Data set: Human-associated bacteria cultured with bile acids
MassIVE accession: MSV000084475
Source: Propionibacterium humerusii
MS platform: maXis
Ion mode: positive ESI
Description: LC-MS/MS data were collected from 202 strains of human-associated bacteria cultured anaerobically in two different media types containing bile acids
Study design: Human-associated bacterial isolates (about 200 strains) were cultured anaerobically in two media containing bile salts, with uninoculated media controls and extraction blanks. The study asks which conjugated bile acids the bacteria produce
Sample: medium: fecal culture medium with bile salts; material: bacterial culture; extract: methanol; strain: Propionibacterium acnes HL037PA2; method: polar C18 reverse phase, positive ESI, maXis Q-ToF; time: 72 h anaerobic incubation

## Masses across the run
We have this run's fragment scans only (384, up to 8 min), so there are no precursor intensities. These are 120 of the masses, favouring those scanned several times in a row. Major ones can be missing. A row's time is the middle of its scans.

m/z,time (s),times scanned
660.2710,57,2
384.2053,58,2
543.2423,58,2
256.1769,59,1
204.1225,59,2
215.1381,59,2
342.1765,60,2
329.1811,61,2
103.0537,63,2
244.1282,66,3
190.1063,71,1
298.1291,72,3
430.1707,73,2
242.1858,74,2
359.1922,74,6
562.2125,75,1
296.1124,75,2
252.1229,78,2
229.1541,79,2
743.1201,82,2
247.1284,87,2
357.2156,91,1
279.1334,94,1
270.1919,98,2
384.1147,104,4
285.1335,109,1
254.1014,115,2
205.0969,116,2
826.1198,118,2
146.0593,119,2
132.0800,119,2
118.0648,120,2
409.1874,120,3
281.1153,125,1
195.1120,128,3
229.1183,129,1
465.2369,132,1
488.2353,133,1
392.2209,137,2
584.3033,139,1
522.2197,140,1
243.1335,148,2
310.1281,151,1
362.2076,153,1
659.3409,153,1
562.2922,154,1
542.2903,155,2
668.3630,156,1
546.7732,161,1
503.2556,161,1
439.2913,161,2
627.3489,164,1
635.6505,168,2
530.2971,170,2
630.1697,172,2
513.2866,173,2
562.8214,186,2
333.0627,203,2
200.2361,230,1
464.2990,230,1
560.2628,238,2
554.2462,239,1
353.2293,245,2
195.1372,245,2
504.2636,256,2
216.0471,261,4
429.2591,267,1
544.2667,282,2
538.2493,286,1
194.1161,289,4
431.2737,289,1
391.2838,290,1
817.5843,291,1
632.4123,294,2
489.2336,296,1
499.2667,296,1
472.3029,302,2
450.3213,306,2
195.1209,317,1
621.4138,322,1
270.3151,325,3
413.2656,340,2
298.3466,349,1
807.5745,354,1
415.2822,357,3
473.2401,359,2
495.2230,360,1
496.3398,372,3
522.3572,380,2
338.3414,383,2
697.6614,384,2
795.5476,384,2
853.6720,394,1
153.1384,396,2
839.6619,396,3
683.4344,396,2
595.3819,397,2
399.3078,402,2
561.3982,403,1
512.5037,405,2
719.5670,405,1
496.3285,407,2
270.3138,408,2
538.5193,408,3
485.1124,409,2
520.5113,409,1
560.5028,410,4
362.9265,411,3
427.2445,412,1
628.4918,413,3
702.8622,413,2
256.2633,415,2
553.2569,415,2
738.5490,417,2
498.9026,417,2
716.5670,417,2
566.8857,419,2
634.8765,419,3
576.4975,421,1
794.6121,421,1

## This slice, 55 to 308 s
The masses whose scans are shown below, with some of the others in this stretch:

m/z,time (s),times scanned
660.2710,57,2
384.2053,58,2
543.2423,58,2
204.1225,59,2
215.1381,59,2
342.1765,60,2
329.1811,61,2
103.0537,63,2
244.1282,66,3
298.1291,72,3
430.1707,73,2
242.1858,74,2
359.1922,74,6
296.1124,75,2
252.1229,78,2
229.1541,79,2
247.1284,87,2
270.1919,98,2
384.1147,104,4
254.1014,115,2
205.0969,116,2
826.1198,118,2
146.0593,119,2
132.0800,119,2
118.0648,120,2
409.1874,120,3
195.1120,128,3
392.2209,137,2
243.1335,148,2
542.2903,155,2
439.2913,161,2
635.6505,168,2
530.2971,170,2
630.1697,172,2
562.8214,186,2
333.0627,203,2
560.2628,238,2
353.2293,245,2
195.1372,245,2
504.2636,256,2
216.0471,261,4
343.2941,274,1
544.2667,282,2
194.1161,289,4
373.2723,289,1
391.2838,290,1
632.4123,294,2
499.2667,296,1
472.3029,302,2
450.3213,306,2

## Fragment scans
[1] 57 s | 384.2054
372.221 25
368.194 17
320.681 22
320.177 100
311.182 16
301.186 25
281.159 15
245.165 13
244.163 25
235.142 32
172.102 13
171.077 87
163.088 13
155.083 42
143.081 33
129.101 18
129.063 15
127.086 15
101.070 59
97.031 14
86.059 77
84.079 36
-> By mass alone: 143.081 C6H11N2O2+, 101.070 C4H9N2O+, 86.059 C4H8NO+.

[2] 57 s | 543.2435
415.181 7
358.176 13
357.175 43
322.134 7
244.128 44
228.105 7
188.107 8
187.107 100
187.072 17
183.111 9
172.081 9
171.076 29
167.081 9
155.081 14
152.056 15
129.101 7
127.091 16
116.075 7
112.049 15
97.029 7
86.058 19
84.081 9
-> Ion C22H35N6O10+, likely [M+H]+ of C22H34N6O10; structure open. A better scan would help confirm this.
Assigned peaks:
84.081 = C5H10N+
97.029 = C5H5O2+
152.056 = C5H6N5O+
155.081 = C7H11N2O2+
167.081 = C8H11N2O2+
171.076 = C7H11N2O3+
187.107 = C8H15N2O3+
188.107 = C12H14NO+
244.128 = C10H18N3O4+
415.181 = C17H27N4O8+ loss of C5H8N2O2

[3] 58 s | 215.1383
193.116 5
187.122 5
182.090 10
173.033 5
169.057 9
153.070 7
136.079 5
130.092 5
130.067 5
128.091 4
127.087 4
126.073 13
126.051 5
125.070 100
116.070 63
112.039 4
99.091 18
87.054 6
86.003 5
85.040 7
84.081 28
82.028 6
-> Best ion formula, uncertain: C10H19N2O3+.
Assigned peaks:
82.028 = C4H4NO+ loss of C6H15NO2
84.081 = C5H10N+ loss of C5H9NO3
85.040 = C3H5N2O+ loss of C7H14O2
87.054 = C3H7N2O+ loss of C7H12O2
99.091 = C5H11N2+ loss of C5H8O3
112.039 = C5H6NO2+ loss of C5H13NO
116.070 = C5H10NO2+ loss of C5H9NO
125.070 = C6H9N2O+ loss of C4H10O2
127.087 = C6H11N2O+ loss of C4H8O2

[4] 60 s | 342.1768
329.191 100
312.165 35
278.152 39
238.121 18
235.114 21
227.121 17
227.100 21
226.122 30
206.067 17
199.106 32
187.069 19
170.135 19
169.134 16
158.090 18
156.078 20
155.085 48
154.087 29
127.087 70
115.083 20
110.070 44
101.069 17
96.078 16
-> Mass differences fit CH2O to 312.165. By mass alone: 169.134 C9H17N2O+, 155.085 C12H11+, 127.087 C6H11N2O+.

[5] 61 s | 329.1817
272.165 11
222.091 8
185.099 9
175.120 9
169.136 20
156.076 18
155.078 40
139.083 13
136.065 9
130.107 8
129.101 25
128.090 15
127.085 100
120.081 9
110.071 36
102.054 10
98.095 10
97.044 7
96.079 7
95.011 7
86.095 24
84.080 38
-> The ion is C14H25N4O5+. A better scan would help confirm this.

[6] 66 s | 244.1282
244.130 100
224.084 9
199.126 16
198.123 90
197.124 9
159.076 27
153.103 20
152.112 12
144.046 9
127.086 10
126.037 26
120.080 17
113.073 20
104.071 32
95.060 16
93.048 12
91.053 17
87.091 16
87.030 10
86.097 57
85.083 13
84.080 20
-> Ion C10H18N3O4+, likely [M+H]+ of C10H17N3O4; structure open. A better scan would help confirm this.
Assigned peaks:
86.097 = C5H12N+ loss of C5H6N2O4
87.091 = C4H11N2+ loss of C6H7NO4
95.060 = C5H7N2+ loss of C5H11NO4
104.071 = C4H10NO2+ loss of C6H8N2O2
127.086 = C6H11N2O+ loss of C4H7NO3
153.103 = C8H13N2O+ loss of C2H5NO3
159.076 = C6H11N2O3+ loss of C4H7NO
198.123 = C9H16N3O2+ loss of CH2O2
244.130 = precursor

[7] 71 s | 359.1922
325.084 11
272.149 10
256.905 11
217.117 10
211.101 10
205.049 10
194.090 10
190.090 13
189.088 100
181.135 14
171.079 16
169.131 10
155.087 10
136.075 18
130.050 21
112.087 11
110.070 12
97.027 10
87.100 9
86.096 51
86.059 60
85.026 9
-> Ion C15H27N4O6+, likely [M+H]+ of C15H26N4O6; structure open. Likely class: Carboxylic acids and derivatives. A better scan would help confirm this.
Chance of each structure for C15H26N4O6 [M+H]+:
CC(C)CC(NC(=O)CN)C(=O)N1CC(O)CC1C(=O)NCC(=O)O (in silico) (9%)
CCC(C)C(NC(=O)CN)C(=O)N1CC(O)CC1C(=O)NCC(=O)O (in silico) (4%)
something else (87%)
Assigned peaks:
86.059 = C4H8NO+
86.096 = C5H12N+
112.087 = C5H10N3+
130.050 = C5H8NO3+
136.075 = C8H10NO+
171.079 = C10H9N3+•
189.088 = C7H13N2O4+ loss of C8H14N2O2
217.117 = C9H17N2O4+ loss of C6H10N2O2
272.149 = C13H22NO5+ loss of C2H5N3O

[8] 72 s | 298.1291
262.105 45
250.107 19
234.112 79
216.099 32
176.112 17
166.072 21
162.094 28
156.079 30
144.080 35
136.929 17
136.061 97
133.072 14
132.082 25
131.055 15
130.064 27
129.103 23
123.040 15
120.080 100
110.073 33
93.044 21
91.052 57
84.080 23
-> The ion is C14H20NO6+. A better scan would help confirm this.

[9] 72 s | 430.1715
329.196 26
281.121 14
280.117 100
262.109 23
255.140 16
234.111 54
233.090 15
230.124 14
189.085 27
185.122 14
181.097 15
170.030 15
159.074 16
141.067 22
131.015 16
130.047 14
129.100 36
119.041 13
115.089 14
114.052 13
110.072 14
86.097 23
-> The ion is C19H28NO10+. A better scan would help confirm this.

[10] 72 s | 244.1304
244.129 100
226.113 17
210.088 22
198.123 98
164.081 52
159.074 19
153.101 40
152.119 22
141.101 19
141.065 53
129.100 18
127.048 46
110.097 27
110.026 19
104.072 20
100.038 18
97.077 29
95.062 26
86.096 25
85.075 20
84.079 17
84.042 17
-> The ion is C10H18N3O4+. A better scan would help confirm this.

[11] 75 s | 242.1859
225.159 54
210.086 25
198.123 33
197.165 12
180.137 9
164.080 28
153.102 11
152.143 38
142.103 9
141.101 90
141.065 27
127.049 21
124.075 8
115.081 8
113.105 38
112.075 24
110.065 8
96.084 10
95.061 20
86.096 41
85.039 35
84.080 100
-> Best ion formula, uncertain: C12H24N3O2+.
Assigned peaks:
84.080 = C5H10N+ loss of C7H14N2O2
85.039 = C3H5N2O+ loss of C9H19NO
86.096 = C5H12N+ loss of C7H12N2O2
95.061 = C5H7N2+ loss of C7H17NO2
112.075 = C6H10NO+ loss of C6H14N2O
124.075 = C7H10NO+ loss of C5H14N2O
141.065 = C6H9N2O2+ loss of C6H15N
152.143 = C10H18N+ loss of C2H6N2O2
153.102 = C8H13N2O+ loss of C4H11NO
197.165 = C11H21N2O+ loss of CH3NO
198.123 = C9H16N3O2+ loss of C3H8
225.159 = C12H21N2O2+ loss of NH3

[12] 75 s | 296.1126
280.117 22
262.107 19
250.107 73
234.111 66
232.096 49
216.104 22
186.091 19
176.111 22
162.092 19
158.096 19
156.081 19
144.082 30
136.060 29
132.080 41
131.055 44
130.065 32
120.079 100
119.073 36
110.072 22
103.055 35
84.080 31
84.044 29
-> The ion is C14H18NO6+. Likely class: Carboxylic acids and derivatives.
Assigned peaks:
84.044 = C4H6NO+
103.055 = C8H7+ loss of C6H11NO6
119.073 = C8H9N+•
130.065 = C9H8N+ loss of C5H10O6
132.080 = C9H10N+ loss of C5H8O6
136.060 = C4H10NO4+ loss of C10H8O2
144.082 = C10H10N+ loss of C4H8O6
156.081 = C11H10N+ loss of C3H8O6
158.096 = C11H12N+ loss of C3H6O6
162.092 = C10H12NO+ loss of C4H6O5
186.091 = C12H12NO+ loss of C2H6O5
232.096 = C13H14NO3+ loss of CH2O2 + H2O
250.107 = C13H16NO4+ loss of CH2O2

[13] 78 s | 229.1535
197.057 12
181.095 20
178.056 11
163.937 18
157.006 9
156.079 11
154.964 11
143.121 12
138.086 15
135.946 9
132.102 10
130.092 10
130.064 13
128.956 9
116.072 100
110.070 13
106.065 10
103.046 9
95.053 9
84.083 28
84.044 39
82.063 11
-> The ion is C11H21N2O3+. A better scan would help confirm this. Much of the strong signal is not assigned to this ion.

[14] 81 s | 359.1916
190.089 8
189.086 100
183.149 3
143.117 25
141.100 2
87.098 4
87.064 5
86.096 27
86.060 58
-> Ion C15H27N4O6+, likely [M+H]+ of C15H26N4O6; structure open. Likely class: Carboxylic acids and derivatives.
Chance of each structure for C15H26N4O6 [M+H]+:
CC(C)CC(NC(=O)CN)C(=O)N1CC(O)CC1C(=O)NCC(=O)O (in silico) (10%)
CCC(C)C(NC(=O)CN)C(=O)N1CC(O)CC1C(=O)NCC(=O)O (in silico) (4%)
something else (86%)
Assigned peaks:
86.060 = C4H8NO+
86.096 = C5H12N+
143.117 = C7H15N2O+

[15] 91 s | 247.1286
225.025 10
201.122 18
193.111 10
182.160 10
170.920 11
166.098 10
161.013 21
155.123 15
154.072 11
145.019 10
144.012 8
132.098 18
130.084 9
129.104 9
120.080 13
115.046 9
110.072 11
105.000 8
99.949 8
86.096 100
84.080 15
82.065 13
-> Best ion formula, uncertain: C10H19N2O5+.
Assigned peaks:
82.065 = C5H8N+ loss of C5H11NO5
84.080 = C5H10N+ loss of C5H9NO5
86.096 = C5H12N+ loss of C5H7NO5
120.080 = C8H10N+

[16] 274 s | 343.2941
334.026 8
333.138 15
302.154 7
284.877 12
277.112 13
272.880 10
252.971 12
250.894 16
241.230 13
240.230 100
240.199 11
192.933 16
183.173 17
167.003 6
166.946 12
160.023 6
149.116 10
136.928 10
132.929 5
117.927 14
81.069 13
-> Best ion formula, uncertain: C19H39N2O3+.

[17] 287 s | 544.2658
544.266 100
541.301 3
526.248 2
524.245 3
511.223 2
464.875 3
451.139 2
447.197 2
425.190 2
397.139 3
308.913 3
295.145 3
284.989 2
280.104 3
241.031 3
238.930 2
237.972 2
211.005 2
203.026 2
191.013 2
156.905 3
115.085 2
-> Best ion formula, uncertain: C31H39NNaO6+. A better scan would help confirm this.

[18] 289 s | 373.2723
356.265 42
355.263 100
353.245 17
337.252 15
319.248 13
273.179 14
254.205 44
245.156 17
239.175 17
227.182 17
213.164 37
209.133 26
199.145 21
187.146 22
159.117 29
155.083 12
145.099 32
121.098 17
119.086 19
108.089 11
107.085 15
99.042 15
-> Best ion formula, uncertain: C24H37O3+. Much of the strong signal is not assigned to this ion.

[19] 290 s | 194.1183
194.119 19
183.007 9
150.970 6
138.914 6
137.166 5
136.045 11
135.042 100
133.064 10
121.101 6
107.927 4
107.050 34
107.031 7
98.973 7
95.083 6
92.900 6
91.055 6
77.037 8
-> The ion is C11H16NO2+. A better scan would help confirm this. Much of the strong signal is not assigned to this ion.

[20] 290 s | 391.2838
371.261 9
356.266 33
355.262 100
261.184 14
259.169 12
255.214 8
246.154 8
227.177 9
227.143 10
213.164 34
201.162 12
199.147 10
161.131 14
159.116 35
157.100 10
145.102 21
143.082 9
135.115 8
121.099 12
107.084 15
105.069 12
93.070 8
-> The ion is C24H39O4+. Likely class: Steroids and steroid derivatives. A better scan would help confirm this.
Assigned peaks:
93.070 = C7H9+
159.116 = C12H15+
199.147 = C15H19+ loss of C9H20O4
213.164 = C16H21+ loss of C8H18O4
259.169 = C17H23O2+ loss of C7H16O2
261.184 = C17H25O2+ loss of C7H14O2
355.262 = C24H35O2+ loss of 2 H2O

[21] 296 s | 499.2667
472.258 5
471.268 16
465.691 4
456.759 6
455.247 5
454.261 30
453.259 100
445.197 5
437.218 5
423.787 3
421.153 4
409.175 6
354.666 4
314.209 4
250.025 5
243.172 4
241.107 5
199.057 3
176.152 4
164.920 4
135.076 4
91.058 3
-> Best ion formula, uncertain: C27H40NaO7+. Likely class: Steroids and steroid derivatives.
Assigned peaks:
241.107 = C12H17O5+
453.259 = C26H38NaO5+ loss of CH2O2

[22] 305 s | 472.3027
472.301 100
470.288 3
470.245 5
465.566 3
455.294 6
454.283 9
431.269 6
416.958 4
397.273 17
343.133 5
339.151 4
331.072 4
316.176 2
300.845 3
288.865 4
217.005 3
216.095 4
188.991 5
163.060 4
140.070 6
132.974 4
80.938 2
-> The ion is C26H43NNaO5+. A better scan would help confirm this.

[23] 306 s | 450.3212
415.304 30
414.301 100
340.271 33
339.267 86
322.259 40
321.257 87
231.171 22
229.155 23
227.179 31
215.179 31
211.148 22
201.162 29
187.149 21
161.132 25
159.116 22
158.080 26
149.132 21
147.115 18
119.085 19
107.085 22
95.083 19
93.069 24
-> Level 3: C26H43NO5 | [M+H]+ | glycodeoxycholic acid or isomer | CC(CCC(=O)NCC(=O)O)C1CCC2C3CCC4CC(O)CCC4(C)C3CC(O)C12C. Compound class: Lipids and lipid-like molecules / Steroids and steroid derivatives.
Assigned peaks:
107.085 = C8H11+
119.085 = C9H11+
149.132 = C11H17+
161.132 = C12H17+
187.149 = C14H19+
211.148 = C16H19+
215.179 = C16H23+
227.179 = C17H23+
321.257 = C24H33+
339.267 = C24H35O+
414.301 = C26H40NO3+ loss of 2 H2O

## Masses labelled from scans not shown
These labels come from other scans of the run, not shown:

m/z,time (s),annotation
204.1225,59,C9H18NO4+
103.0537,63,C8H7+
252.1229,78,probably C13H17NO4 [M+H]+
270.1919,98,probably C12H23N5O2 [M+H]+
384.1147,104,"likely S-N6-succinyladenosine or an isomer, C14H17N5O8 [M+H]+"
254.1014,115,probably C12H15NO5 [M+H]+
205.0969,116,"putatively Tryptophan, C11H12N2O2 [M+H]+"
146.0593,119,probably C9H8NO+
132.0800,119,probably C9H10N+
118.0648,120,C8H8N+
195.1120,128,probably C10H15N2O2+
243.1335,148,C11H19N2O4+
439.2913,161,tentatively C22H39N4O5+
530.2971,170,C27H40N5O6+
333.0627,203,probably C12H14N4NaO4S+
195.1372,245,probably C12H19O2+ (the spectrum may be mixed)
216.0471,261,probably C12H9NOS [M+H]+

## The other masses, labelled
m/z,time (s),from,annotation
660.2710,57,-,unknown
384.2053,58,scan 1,unknown
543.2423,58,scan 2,probably C22H34N6O10 [M+H]+
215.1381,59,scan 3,tentatively C10H19N2O3+
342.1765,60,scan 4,unknown
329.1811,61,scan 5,probably C14H25N4O5+
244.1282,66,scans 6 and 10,probably C10H17N3O4 [M+H]+
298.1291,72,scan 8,probably C14H20NO6+
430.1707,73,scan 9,probably C19H28NO10+
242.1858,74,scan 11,tentatively C12H24N3O2+
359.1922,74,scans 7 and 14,probably C15H26N4O6 [M+H]+
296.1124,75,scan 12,C14H18NO6+
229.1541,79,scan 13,probably C11H21N2O3+ (the spectrum may be mixed)
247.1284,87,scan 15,tentatively C10H19N2O5+
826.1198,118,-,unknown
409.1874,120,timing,probably [2M+H]+ of the molecule that gives 205.0969 (putatively Tryptophan)
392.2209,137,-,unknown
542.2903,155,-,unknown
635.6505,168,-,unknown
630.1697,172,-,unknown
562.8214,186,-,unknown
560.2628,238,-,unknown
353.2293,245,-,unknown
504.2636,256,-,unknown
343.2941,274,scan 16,tentatively C19H39N2O3+
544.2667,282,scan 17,tentatively C31H39NNaO6+
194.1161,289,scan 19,probably C11H16NO2+ (the spectrum may be mixed)
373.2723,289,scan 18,tentatively C24H37O3+ (the spectrum may be mixed)
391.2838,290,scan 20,probably C24H39O4+
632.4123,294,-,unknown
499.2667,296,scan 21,tentatively C27H40NaO7+
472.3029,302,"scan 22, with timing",probably [M+Na]+ of the molecule that gives 450.3213 (tentatively glycodeoxycholic acid or an isomer)
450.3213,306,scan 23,"tentatively glycodeoxycholic acid or an isomer, C26H43NO5 [M+H]+"

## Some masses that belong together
- At 116 s, 2 masses probably come from one molecule, putatively Tryptophan (C11H12N2O2): 205.0969 [M+H]+ and 409.1874 [2M+H]+.
- At 306 s, 2 masses probably come from one molecule, tentatively glycodeoxycholic acid or an isomer (C26H43NO5): 450.3213 [M+H]+ and 472.3029 [M+Na]+.